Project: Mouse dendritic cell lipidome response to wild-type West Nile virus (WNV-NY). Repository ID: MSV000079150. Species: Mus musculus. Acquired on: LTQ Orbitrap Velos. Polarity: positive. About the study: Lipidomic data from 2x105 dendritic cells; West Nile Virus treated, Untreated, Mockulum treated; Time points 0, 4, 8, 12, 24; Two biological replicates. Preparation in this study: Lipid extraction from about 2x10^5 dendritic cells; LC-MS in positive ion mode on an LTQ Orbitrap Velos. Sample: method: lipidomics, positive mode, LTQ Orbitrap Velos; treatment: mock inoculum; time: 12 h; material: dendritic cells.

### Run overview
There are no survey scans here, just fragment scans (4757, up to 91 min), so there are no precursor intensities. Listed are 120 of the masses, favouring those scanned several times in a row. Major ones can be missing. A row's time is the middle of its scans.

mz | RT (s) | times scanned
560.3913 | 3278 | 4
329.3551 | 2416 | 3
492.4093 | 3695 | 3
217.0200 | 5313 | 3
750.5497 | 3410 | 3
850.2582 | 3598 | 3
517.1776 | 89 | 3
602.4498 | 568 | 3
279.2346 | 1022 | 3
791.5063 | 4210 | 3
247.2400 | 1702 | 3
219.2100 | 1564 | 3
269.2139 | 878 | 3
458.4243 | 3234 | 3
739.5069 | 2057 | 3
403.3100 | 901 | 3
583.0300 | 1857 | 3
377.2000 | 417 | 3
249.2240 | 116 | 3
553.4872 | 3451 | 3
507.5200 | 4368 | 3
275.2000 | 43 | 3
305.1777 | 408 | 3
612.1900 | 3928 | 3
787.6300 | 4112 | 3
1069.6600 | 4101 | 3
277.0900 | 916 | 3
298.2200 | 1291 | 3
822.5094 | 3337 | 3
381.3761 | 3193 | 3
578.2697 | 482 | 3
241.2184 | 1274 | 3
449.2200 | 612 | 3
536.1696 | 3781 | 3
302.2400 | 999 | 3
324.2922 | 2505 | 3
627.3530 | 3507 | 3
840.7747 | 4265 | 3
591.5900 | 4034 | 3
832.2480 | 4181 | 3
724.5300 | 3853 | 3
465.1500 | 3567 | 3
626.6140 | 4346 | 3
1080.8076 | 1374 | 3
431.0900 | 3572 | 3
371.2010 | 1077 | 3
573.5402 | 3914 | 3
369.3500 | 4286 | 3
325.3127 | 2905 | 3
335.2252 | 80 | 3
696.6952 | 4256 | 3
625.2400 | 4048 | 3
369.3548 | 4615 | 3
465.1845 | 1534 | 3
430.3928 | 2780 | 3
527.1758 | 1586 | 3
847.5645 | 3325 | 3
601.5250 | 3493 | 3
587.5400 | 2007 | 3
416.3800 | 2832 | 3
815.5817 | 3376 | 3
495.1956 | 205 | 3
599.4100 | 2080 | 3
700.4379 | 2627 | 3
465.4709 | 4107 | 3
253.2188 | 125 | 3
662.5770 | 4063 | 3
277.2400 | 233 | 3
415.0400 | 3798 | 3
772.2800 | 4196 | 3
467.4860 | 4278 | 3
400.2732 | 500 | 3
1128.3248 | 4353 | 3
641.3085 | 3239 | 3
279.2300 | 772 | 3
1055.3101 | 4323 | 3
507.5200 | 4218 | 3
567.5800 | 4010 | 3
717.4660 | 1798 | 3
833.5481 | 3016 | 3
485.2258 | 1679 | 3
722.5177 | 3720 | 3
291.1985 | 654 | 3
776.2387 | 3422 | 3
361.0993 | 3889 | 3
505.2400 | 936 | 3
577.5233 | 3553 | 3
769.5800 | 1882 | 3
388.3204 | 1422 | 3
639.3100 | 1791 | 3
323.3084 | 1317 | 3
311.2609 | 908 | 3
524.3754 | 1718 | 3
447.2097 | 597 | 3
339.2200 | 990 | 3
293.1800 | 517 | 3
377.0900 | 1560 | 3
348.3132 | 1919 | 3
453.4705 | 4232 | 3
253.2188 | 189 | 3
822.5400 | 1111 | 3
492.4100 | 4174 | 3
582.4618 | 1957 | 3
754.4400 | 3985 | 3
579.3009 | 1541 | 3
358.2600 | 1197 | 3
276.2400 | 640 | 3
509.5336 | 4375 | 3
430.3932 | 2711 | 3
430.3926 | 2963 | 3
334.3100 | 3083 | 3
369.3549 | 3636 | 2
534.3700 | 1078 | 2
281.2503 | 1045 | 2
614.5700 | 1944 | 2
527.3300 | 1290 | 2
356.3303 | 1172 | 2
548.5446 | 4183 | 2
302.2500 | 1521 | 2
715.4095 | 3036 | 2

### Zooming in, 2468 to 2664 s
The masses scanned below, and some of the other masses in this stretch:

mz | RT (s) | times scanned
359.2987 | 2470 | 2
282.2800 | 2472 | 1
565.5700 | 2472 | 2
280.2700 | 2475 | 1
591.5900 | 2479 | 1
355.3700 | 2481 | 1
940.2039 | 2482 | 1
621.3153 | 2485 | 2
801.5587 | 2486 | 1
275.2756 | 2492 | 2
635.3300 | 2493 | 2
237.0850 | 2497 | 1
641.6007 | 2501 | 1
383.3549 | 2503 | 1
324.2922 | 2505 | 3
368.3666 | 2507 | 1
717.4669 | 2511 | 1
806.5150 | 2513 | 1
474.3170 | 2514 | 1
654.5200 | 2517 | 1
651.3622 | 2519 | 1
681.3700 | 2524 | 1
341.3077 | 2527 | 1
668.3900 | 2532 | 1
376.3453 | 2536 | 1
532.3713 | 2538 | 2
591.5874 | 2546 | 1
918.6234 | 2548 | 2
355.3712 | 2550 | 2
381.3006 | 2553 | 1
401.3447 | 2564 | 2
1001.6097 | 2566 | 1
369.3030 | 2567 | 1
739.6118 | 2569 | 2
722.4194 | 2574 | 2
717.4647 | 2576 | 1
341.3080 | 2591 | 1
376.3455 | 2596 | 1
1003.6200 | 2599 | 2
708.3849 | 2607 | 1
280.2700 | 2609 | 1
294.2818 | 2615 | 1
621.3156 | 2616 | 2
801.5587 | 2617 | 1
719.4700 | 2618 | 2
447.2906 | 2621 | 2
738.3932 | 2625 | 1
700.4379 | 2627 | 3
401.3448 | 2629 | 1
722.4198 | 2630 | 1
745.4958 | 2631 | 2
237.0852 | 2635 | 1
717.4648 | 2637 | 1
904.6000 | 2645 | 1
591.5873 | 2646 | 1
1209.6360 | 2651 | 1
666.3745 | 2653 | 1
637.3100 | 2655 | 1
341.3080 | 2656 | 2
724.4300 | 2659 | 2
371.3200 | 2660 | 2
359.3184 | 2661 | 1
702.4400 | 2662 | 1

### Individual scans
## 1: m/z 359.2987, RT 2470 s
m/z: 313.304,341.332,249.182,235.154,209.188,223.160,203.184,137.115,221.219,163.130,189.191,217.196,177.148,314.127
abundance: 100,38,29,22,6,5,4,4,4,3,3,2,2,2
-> The ion is C24H39O2+. A better scan would help confirm this. Some main peaks are unassigned, so the spectrum may be mixed.

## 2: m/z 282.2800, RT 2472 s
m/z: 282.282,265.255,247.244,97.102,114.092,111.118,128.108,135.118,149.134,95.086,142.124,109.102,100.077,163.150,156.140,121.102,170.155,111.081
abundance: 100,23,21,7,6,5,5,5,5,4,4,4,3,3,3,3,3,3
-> Tentatively the lipid FA 18:1 amide (C18H35NO, [M+H]+). Estimated probability 0.53.
Peak formulas, by exact mass:
- 282.282 = C18H36NO+ (precursor)
- 265.255 = C18H33O+ loss of NH3
- 247.244 = C18H31+ loss of H2O + NH3
- 170.155 = C10H20NO+
- 156.140 = C9H18NO+
- 149.134 = C11H17+
- 142.124 = C8H16NO+
- 135.118 = C10H15+
- 128.108 = C7H14NO+
- 121.102 = C9H13+
- 114.092 = C6H12NO+
- 111.118 = C8H15+
- 111.081 = C7H11O+
- 109.102 = C8H13+
- 100.077 = C5H10NO+
- 97.102 = C7H13+
- 95.086 = C7H11+

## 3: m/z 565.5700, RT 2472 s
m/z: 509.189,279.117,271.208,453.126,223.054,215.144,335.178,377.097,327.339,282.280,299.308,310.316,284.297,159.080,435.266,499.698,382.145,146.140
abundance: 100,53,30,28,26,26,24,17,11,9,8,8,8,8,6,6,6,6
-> Best ion formula, uncertain: C36H73N2O2+.

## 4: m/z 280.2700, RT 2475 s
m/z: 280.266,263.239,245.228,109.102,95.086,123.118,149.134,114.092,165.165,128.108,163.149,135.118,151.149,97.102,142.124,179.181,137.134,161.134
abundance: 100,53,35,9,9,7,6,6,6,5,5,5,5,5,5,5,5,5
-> Unknown.

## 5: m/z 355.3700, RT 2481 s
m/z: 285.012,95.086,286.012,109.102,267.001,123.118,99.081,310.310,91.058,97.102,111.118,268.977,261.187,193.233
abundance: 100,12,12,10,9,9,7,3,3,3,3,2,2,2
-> Likely siloxane background ion. Estimated probability 0.95.

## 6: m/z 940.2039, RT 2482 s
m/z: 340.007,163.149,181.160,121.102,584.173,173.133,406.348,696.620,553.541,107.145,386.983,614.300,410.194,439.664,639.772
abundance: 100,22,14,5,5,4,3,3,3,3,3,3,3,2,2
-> By mass alone: 163.149 C12H19+, 121.102 C9H13+.

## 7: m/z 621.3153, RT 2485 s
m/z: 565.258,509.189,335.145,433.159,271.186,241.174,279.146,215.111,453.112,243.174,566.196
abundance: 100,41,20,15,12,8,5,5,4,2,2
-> The ion is C33H51O7P2+. A better scan would help confirm this.

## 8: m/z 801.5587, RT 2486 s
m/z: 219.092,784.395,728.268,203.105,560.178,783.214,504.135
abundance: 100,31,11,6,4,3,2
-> Best ion formula, uncertain: C48H73N4O6+. Another ion of the same compound would help confirm this.

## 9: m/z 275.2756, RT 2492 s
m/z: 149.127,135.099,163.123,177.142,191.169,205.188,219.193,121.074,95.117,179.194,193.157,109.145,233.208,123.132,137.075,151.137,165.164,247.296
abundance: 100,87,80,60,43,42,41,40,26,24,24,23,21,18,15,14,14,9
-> The ion is C20H35+. A better scan would help confirm this. Some main peaks are unassigned, so the spectrum may be mixed.

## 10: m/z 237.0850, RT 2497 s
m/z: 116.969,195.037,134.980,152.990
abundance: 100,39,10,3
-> Reads as calcium adduct ion (CaC8H21O3S+). Estimated probability 0.93.

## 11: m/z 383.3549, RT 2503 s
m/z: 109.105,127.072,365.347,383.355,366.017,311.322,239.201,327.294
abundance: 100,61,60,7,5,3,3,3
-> Best ion formula, uncertain: C24H47O3+. A better scan would help confirm this. Some main peaks are unassigned, so the spectrum may be mixed.

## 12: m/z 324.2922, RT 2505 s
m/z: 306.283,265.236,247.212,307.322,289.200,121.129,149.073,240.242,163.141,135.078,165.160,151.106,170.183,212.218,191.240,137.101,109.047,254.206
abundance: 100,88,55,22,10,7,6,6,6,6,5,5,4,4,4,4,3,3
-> The ion is C20H38NO2+. Some main peaks are unassigned, so the spectrum may be mixed.

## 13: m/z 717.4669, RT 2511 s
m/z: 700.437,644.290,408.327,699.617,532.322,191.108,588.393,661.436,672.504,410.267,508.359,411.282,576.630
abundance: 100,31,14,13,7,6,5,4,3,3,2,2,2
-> Tentatively Antioxidant TH-1790, Cc1cc(C(C)(C)C)c(O)c(C)c1Cn1c(=O)n(Cc2c(C)cc(C(C)(C)C)c(O)c2C)c(=O)n(Cc2c(C)cc(C(C)(C)C)c(O)c2C)c1=O (C42H57N3O6, [M+NH4]+). A better scan would help confirm this. Estimated probability 0.55.
Candidates for C42H57N3O6 [M+NH4]+, with the chance of each:
- 0.55 Antioxidant TH-1790, Cc1cc(C(C)(C)C)c(O)c(C)c1Cn1c(=O)n(Cc2c(C)cc(C(C)(C)C)c(O)c2C)c(=O)n(Cc2c(C)cc(C(C)(C)C)c(O)c2C)c1=O
- 0.45 not listed
Peak formulas, by exact mass:
- 700.437 = C42H58N3O6+ loss of NH3
- 532.322 = C32H42N3O4+
- 191.108 = C12H15O2+

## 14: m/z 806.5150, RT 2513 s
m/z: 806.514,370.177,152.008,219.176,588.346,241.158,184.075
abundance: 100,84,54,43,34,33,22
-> Tentatively CC(C)Cc1cc(Cn2c(=O)n(Cc3cc(CC(C)C)c(O)c(C(C)(C)C)c3)c(=O)n(Cc3cc(CC(C)C)c(O)c(C(C)(C)C)c3)c2=O)cc(C(C)(C)C)c1O or a related isomer (C48H69N3O6, [M+Na]+). Estimated probability 0.50.
Peak formulas, by exact mass:
- 806.514 = C48H69N3NaO6+ (precursor)
- 588.346 = C33H47N3NaO5+
- 370.177 = C18H25N3NaO4+
- 241.158 = C15H22NaO+
- 219.176 = C15H23O+
- 184.075 = C10H11NNaO+
- 152.008 = C3H3N3NaO3+

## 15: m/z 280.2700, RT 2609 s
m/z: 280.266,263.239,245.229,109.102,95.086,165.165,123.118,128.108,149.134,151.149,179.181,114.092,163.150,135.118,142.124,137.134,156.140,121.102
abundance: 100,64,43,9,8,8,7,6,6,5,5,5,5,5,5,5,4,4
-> Unassigned.

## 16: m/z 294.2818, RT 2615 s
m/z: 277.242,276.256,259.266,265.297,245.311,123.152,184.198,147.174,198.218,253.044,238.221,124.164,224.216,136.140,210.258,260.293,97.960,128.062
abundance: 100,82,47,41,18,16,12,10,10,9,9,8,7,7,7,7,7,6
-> Best ion formula, uncertain: C19H36NO+. Some main peaks are unassigned, so the spectrum may be mixed.

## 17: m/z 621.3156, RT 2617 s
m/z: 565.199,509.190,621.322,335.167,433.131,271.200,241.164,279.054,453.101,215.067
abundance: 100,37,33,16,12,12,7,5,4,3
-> The ion is C33H51O7P2+. A better scan would help confirm this. Some main peaks are unassigned, so the spectrum may be mixed.

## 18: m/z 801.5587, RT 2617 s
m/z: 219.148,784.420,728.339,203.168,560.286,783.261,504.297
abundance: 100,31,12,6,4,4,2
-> C48H73N4O6+; most likely C48H69N3O6 as [M+NH4]+. No structure assigned. Another ion of the same compound would help confirm this. Estimated probability 0.70.

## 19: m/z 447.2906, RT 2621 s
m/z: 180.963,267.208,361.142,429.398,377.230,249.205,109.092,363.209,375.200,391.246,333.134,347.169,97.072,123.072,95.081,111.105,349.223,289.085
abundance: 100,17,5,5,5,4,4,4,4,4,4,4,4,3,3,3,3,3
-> Best ion formula, uncertain: C23H44O6P+. A better scan would help confirm this. Some main peaks are unassigned, so the spectrum may be mixed.

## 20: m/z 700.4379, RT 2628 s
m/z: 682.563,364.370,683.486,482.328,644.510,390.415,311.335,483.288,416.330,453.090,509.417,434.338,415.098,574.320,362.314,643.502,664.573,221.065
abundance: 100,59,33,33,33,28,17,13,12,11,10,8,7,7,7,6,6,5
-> Best ion formula, uncertain: C42H58N3O6+. Another ion of the same compound would help confirm this.

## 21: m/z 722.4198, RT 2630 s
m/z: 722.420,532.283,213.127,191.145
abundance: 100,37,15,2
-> C42H57N3NaO6+; most likely C42H57N3O6 as [M+Na]+. No structure assigned. Estimated probability 0.89. Class: Benzene and substituted derivatives.
Peak formulas, by exact mass:
- 722.420 = C42H57N3NaO6+ (precursor)
- 532.283 = C29H39N3NaO5+
- 213.127 = C13H18NaO+
- 191.145 = C13H19O+

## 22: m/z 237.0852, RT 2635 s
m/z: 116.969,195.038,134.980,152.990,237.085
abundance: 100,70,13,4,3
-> Reads as calcium adduct ion (CaC8H21O3S+). Estimated probability 0.93.

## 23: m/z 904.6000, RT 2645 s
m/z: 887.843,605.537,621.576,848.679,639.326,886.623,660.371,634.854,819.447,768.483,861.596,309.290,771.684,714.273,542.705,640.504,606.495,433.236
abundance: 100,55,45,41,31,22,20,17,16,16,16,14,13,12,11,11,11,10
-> Best ion formula, uncertain: C47H87NO13P+. Some main peaks are unassigned, so the spectrum may be mixed.

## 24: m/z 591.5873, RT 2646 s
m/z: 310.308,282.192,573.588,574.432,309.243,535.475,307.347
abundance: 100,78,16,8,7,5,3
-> C38H75N2O2+; most likely C38H74N2O2 as [M+H]+. No structure assigned.

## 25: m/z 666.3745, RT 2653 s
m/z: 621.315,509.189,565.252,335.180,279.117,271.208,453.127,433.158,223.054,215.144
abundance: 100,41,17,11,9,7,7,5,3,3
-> Mass differences fit C2H7N to 621.315. Formula candidates: C35H58NO7P2+ 0.49.

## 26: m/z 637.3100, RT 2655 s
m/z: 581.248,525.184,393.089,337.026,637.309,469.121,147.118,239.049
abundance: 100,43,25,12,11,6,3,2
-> Mass differences fit C4H8 to 581.248. Formula candidates: C33H51O8P2+ 0.18.

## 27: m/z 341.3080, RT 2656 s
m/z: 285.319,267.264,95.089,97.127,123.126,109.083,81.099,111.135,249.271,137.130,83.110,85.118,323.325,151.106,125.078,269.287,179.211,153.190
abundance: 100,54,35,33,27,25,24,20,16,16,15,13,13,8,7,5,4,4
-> The ion is C21H41O3+. Some main peaks are unassigned, so the spectrum may be mixed.

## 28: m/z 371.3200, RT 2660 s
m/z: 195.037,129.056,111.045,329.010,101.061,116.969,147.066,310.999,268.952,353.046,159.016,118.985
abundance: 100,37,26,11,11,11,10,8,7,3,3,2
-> The ion is C22H43O4+. Some main peaks are unassigned, so the spectrum may be mixed.

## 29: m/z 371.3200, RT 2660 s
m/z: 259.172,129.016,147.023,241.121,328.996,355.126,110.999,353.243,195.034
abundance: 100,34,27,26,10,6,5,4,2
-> The ion is C22H43O4+. A better scan would help confirm this. Some main peaks are unassigned, so the spectrum may be mixed.

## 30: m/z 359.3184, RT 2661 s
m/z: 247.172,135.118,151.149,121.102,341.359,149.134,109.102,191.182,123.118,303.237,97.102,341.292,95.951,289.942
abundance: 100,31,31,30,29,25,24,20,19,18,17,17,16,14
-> Best ion formula, uncertain: C21H43O4+.

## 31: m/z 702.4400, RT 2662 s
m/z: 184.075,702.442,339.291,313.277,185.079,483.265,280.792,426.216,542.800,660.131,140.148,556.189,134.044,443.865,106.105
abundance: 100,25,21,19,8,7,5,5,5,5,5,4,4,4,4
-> Likely the lipid PS 30:3 (C36H64NO10P, [M+H]+). Estimated probability 0.89.
Peak formulas, by exact mass:
- 702.442 = C36H65NO10P+ (precursor)
- 339.291 = C21H39O3+
- 313.277 = C19H37O3+
- 184.075 = C5H15NO4P+

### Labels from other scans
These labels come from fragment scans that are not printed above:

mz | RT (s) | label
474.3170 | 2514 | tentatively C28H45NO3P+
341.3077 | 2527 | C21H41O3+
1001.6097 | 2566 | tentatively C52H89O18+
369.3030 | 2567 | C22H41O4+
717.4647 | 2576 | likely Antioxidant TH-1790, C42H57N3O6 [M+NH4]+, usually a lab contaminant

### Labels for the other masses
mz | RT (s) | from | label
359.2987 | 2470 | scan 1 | probably C24H39O2+ (the spectrum may be mixed)
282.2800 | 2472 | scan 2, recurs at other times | tentatively FA 18:1 amide, C18H35NO [M+H]+, usually a lab contaminant (perhaps background, or a peak's tail)
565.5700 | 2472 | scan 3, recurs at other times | tentatively C36H73N2O2+ (perhaps background, or a peak's tail)
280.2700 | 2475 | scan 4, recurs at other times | unknown (perhaps background, or a peak's tail)
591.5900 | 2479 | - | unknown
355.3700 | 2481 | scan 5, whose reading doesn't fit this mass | unknown
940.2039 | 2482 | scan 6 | unknown
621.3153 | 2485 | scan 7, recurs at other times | probably C33H51O7P2+ (perhaps background, or a peak's tail)
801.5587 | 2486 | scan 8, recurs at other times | tentatively C48H73N4O6+ (perhaps background, or a peak's tail)
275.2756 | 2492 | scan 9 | probably C20H35+ (the spectrum may be mixed)
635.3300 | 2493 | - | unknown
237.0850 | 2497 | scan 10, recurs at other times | probably a calcium adduct ion (perhaps background, or a peak's tail)
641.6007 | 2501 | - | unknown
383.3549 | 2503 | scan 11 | tentatively C24H47O3+ (the spectrum may be mixed)
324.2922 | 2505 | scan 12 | probably C20H38NO2+ (the spectrum may be mixed)
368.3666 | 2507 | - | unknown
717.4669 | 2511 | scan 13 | tentatively Antioxidant TH-1790, C42H57N3O6 [M+NH4]+, usually a lab contaminant
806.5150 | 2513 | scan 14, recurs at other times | tentatively CC(C)Cc1cc(Cn2c(=O)n(Cc3cc(CC(C)C)c(O)c(C(C)(C)C)c3)c(=O)n(Cc3cc(CC(C)C)c(O)c(C(C)(C)C)c3)c2=O)cc(C(C)(C)C)c1O or an isomer, C48H69N3O6 [M+Na]+, usually a lab contaminant (perhaps background, or a peak's tail)
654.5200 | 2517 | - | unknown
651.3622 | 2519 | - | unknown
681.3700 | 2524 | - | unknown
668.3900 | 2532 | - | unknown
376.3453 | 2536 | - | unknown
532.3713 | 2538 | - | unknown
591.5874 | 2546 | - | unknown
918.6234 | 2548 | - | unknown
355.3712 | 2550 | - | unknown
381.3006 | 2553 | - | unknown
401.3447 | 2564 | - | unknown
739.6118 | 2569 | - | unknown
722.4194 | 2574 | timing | probably [M+Na]+ of the molecule that gives 717.4647 (likely Antioxidant TH-1790), usually a lab contaminant
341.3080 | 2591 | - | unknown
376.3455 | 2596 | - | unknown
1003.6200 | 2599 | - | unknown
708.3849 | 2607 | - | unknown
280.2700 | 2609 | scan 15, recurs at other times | unknown (perhaps background, or a peak's tail)
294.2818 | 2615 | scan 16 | tentatively C19H36NO+ (the spectrum may be mixed)
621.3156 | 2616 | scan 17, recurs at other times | probably C33H51O7P2+ (the spectrum may be mixed) (perhaps background, or a peak's tail)
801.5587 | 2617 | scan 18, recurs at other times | probably C48H69N3O6 [M+NH4]+ (perhaps background, or a peak's tail)
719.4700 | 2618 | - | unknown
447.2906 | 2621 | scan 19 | tentatively C23H44O6P+ (the spectrum may be mixed)
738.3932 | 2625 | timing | probably [M+K]+ of the molecule that gives 722.4198 (C42H57N3O6)
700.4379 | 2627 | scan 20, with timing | probably [M+H]+ of the molecule that gives 722.4198 (C42H57N3O6)
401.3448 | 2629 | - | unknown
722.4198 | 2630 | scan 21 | probably C42H57N3O6 [M+Na]+
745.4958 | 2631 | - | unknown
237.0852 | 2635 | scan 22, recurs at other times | probably a calcium adduct ion (perhaps background, or a peak's tail)
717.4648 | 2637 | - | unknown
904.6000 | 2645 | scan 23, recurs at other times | tentatively C47H87NO13P+ (the spectrum may be mixed) (perhaps background, or a peak's tail)
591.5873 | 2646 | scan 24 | probably C38H74N2O2 [M+H]+
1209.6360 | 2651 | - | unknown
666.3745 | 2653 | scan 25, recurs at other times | unknown (perhaps background, or a peak's tail)
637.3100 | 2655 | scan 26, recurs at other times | unknown (perhaps background, or a peak's tail)
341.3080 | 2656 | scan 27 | probably C21H41O3+ (the spectrum may be mixed)
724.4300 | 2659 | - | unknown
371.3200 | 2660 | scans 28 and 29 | probably C22H43O4+ (the spectrum may be mixed)
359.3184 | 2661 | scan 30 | tentatively C21H43O4+
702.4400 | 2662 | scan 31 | likely PS 30:3, C36H64NO10P [M+H]+

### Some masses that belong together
- At 2576 s, 2 masses probably come from one molecule, likely Antioxidant TH-1790 (C42H57N3O6), usually a lab contaminant: 717.4647 [M+NH4]+ and 722.4194 [M+Na]+.
- At 2630 s, 3 masses probably come from one molecule, C42H57N3O6: 722.4198 [M+Na]+, 700.4379 [M+H]+ and 738.3932 [M+K]+.